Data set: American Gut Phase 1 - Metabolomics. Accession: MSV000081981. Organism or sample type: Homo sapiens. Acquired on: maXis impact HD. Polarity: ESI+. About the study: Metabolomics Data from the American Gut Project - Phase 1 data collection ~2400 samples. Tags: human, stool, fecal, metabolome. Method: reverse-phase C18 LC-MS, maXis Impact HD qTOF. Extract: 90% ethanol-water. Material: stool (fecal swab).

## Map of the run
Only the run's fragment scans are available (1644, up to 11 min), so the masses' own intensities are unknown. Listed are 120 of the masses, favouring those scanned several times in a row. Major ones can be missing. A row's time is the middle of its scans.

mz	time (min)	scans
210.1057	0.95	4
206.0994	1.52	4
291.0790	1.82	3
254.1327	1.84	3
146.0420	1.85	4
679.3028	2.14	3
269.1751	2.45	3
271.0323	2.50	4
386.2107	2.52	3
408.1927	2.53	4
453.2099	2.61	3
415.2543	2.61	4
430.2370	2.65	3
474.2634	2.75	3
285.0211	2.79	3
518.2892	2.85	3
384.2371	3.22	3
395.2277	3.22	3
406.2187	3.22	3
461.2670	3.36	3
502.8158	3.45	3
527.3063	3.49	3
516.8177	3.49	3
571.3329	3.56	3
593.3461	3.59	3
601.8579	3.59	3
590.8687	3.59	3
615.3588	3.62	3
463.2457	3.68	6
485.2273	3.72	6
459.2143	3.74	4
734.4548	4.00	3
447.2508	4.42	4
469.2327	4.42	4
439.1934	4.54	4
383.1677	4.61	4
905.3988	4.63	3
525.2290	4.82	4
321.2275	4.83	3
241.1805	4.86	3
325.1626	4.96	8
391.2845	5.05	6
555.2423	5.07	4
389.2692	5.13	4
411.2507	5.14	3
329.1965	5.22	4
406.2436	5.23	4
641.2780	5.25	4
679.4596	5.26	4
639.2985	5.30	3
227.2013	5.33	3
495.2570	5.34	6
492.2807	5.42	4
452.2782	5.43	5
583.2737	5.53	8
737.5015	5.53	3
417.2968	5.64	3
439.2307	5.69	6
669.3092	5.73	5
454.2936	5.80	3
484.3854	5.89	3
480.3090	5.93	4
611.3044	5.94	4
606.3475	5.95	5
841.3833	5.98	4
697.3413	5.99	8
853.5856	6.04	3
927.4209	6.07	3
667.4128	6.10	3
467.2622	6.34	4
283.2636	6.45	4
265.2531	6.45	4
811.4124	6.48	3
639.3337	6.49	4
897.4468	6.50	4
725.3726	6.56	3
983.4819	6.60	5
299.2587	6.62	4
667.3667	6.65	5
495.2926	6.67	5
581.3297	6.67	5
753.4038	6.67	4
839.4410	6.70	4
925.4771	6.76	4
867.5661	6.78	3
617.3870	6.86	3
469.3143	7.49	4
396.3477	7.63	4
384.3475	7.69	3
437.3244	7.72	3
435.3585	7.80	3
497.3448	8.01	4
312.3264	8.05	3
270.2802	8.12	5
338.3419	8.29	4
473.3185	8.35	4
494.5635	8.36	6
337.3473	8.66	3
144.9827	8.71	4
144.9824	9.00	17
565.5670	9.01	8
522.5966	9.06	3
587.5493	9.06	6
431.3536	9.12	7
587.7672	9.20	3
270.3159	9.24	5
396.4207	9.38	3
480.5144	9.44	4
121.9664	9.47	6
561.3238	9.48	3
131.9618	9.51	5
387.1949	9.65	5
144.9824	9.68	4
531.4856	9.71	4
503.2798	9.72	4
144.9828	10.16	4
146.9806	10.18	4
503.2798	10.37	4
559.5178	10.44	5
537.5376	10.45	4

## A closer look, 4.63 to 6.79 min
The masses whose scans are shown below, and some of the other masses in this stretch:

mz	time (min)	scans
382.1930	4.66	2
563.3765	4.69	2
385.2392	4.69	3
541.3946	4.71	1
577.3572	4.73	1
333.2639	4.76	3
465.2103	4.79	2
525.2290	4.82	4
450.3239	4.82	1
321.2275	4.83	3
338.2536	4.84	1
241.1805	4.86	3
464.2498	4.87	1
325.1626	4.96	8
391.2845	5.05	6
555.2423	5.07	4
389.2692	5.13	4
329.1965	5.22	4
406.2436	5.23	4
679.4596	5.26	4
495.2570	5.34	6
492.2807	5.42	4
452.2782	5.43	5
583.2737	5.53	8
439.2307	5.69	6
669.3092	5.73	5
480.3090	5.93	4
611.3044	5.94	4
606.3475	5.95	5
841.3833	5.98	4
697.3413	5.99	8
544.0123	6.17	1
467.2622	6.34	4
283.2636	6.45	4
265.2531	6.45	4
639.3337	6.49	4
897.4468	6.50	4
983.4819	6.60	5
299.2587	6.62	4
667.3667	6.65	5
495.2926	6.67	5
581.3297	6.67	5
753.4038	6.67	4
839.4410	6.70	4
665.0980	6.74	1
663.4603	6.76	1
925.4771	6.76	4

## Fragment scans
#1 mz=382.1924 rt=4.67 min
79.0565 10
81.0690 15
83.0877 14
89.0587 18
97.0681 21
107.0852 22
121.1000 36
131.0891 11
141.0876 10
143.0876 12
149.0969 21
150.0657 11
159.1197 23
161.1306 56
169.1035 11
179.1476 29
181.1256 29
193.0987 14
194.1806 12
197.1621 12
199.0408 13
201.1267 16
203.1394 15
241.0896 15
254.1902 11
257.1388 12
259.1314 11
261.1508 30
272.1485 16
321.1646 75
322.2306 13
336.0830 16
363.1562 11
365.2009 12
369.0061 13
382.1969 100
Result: Best ion formula, uncertain: C22H25FN3O2+. This scan alone may not settle the call.

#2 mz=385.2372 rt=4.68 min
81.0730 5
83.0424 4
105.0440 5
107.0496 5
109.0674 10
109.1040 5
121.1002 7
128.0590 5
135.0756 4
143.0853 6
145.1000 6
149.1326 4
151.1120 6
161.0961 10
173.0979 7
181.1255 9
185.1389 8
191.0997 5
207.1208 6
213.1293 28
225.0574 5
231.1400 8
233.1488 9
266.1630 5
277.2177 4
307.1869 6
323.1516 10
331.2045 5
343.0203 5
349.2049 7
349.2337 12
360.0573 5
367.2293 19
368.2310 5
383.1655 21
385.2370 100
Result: Best ion formula, uncertain: C24H33O4+.

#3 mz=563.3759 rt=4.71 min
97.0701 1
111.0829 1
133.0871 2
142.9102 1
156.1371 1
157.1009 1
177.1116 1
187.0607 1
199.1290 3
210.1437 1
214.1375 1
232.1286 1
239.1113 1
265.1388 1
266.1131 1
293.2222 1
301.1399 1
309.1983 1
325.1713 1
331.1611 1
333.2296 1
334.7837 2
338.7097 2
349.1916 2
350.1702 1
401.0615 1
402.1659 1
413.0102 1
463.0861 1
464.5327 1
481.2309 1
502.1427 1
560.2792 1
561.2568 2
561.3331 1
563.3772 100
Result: Composition C27H56NaO10+; not identified further. This ion alone may not settle the call.

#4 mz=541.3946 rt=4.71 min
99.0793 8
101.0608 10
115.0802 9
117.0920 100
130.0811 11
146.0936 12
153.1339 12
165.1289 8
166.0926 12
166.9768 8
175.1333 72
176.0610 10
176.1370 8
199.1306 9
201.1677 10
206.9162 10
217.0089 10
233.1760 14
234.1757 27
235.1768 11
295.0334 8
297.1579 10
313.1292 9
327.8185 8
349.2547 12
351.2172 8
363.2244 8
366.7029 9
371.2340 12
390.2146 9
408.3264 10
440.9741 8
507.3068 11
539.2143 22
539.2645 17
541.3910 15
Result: Composition C27H57O10+; not identified further.

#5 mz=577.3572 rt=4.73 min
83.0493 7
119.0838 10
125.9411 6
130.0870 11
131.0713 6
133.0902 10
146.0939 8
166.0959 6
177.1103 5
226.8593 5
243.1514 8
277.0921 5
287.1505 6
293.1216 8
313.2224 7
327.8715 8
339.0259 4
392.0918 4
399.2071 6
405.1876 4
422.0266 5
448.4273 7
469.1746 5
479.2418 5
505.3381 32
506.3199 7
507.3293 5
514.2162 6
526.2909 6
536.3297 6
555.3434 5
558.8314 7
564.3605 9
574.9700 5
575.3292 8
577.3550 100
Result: Low-mass fragments fit 130.0870 C6H12NO2+, 83.0493 C5H7O+. Formula: undetermined. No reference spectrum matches.

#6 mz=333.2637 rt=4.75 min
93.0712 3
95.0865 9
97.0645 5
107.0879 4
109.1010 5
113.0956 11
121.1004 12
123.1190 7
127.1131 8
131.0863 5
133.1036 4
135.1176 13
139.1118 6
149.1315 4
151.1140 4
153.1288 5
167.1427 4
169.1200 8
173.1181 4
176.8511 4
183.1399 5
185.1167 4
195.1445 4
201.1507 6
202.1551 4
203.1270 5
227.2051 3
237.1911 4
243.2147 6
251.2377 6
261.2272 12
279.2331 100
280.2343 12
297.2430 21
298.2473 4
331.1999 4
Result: Composition C18H37O5+; not identified further. This scan alone may not settle the call.

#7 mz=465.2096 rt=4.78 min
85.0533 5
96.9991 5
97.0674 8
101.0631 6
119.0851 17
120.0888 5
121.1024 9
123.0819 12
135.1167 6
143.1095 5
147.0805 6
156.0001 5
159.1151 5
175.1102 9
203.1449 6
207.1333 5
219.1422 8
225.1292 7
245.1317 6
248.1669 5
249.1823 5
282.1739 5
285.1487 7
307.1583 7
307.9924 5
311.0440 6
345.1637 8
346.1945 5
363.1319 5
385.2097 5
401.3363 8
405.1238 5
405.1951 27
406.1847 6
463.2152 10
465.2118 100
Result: Best ion formula, uncertain: C22H34NaO9+. This scan alone may not settle the call.

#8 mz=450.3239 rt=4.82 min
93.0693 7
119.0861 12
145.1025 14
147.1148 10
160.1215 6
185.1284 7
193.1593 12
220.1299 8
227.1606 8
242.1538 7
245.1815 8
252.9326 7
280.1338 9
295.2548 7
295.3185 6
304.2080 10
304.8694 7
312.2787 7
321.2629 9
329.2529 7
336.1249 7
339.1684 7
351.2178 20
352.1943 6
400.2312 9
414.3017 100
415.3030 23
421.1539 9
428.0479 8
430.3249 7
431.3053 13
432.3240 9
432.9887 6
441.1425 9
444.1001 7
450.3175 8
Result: Likely formula C26H43NO5 ([M+H]+, ion C26H44NO5+). Likely class: Steroids and steroid derivatives. This scan alone may not settle the call.
Peak formulas, by exact mass:
- 93.0693 C7H9+
- 119.0861 C9H11+
- 193.1593 C13H21O+
- 242.1538 C16H20NO+
- 321.2629 C17H37O5+
- 414.3017 C26H40NO3+
- 450.3175 C26H44NO5+ precursor
Candidates for C26H43NO5 [M+H]+, with the chance of each:
- glycodeoxycholic acid, CC(CCC(=O)NCC(=O)O)C1CCC2C3CCC4CC(O)CCC4(C)C3CC(O)C12C (29%)
- Glycohyodeoxycholic acid, CC(CCC(=O)NCC(=O)O)C1CCC2C3CC(O)C4CC(O)CCC4(C)C3CCC12C (3%)
- something else (68%)

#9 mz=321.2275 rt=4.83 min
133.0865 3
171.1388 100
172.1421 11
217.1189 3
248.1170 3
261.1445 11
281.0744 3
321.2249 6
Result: Composition C16H33O6+; not identified further. This scan alone may not settle the call.

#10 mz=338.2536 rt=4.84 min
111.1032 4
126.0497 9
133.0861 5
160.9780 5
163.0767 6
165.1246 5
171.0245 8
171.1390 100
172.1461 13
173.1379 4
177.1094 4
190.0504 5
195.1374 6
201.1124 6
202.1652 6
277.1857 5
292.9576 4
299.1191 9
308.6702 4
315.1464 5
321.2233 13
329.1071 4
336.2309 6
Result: Composition C16H36NO6+; not identified further. This ion alone may not settle the call.

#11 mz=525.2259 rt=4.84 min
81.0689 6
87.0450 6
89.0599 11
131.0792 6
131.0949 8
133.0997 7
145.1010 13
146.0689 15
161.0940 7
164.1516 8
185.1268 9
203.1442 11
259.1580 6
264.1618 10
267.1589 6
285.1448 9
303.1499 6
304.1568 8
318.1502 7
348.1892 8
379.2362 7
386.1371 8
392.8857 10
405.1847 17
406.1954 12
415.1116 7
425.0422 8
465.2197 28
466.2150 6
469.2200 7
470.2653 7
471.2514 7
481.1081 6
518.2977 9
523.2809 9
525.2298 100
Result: Low-mass fragments fit 145.1010 C11H13+, 89.0599 C4H9O2+, 81.0689 C6H9+. Often a marker: 89.0599 (polyethylene glycol unit); isomers are possible. Formula: undetermined. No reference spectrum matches.

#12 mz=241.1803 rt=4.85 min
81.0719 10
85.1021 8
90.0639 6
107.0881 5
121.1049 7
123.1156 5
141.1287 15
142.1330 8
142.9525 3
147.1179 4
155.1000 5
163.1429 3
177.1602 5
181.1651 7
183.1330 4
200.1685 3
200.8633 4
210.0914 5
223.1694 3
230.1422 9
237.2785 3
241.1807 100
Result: Composition C14H25O3+; not identified further. This scan alone may not settle the call.

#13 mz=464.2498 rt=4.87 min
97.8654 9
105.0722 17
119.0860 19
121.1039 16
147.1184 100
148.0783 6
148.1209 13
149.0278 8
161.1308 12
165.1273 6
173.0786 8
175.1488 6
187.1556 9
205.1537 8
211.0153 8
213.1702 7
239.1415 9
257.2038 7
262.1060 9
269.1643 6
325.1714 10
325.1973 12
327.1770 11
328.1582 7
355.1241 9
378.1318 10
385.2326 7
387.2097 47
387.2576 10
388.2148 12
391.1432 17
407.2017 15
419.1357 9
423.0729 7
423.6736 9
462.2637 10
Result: Best ion formula, uncertain: C21H38NO10+. This scan alone may not settle the call. Some main peaks are unassigned, so the spectrum may be mixed.

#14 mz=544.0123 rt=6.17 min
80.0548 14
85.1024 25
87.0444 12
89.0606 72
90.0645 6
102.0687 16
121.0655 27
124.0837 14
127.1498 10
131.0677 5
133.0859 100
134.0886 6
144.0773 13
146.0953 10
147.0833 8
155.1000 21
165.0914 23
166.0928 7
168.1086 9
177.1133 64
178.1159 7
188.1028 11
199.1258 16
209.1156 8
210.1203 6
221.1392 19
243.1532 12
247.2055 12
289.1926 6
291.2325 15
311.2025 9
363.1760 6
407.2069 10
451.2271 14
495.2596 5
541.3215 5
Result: Low-mass fragments fit 146.0953 C10H12N+, 121.0655 C8H9O+, 87.0444 C4H7O2+. Formula: undetermined. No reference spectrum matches.

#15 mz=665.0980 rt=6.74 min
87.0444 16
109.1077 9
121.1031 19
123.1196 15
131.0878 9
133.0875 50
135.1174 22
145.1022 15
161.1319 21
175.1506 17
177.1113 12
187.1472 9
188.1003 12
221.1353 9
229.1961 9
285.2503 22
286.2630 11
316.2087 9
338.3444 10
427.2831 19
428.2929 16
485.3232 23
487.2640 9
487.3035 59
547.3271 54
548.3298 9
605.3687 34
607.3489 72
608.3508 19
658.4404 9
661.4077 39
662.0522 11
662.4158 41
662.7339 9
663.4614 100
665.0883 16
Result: Low-mass fragments fit 161.1319 C12H17+, 135.1174 C10H15+, 87.0444 C4H7O2+. Formula: undetermined. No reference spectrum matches.

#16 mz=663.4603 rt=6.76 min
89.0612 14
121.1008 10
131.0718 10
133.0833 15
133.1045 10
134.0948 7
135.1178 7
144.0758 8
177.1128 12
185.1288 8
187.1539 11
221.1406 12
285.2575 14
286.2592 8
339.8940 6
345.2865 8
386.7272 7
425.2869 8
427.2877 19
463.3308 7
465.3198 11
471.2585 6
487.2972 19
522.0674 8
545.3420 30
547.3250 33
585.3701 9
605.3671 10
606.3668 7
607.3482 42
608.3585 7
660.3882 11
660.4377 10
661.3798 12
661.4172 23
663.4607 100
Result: Best ion formula, uncertain: C40H64NaO6+. This scan alone may not settle the call. Some main peaks are unassigned, so the spectrum may be mixed.

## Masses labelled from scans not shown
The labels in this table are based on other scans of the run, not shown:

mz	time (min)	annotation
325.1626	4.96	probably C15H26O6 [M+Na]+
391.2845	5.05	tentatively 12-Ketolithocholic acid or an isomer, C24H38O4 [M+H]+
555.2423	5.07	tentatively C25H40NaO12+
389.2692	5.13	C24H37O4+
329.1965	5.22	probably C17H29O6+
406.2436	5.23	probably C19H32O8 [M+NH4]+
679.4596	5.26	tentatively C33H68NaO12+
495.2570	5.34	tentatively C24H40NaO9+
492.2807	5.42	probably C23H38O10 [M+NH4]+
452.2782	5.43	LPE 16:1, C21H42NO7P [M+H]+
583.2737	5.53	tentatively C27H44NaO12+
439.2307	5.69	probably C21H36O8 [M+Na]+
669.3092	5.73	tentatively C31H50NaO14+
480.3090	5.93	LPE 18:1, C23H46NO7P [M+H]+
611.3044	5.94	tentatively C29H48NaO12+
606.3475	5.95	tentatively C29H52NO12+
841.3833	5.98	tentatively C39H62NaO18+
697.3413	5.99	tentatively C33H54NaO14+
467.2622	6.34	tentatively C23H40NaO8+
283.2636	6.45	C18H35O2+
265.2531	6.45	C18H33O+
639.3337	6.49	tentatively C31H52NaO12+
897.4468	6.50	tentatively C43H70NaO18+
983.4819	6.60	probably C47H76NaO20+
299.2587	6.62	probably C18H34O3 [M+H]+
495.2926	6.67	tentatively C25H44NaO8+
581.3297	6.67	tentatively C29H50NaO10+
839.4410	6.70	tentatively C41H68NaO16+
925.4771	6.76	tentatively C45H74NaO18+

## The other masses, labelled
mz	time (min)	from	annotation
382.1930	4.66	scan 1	tentatively C22H25FN3O2+
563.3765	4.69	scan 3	probably C27H56NaO10+
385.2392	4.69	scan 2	tentatively C24H33O4+
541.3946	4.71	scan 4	probably C27H57O10+
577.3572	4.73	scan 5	unlabelled
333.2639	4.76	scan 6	probably C18H37O5+
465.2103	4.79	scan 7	tentatively C22H34NaO9+
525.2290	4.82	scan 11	unlabelled
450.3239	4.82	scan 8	probably C26H43NO5 [M+H]+
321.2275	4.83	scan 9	probably C16H33O6+
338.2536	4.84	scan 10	probably C16H36NO6+
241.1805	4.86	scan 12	probably C14H25O3+
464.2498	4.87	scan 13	tentatively C21H38NO10+ (the spectrum may be mixed)
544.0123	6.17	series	likely an ethoxylated polymer, in a series 44.026 Da apart in neutral mass
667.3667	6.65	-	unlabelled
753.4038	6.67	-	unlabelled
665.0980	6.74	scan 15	unlabelled
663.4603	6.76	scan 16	tentatively C40H64NaO6+ (the spectrum may be mixed)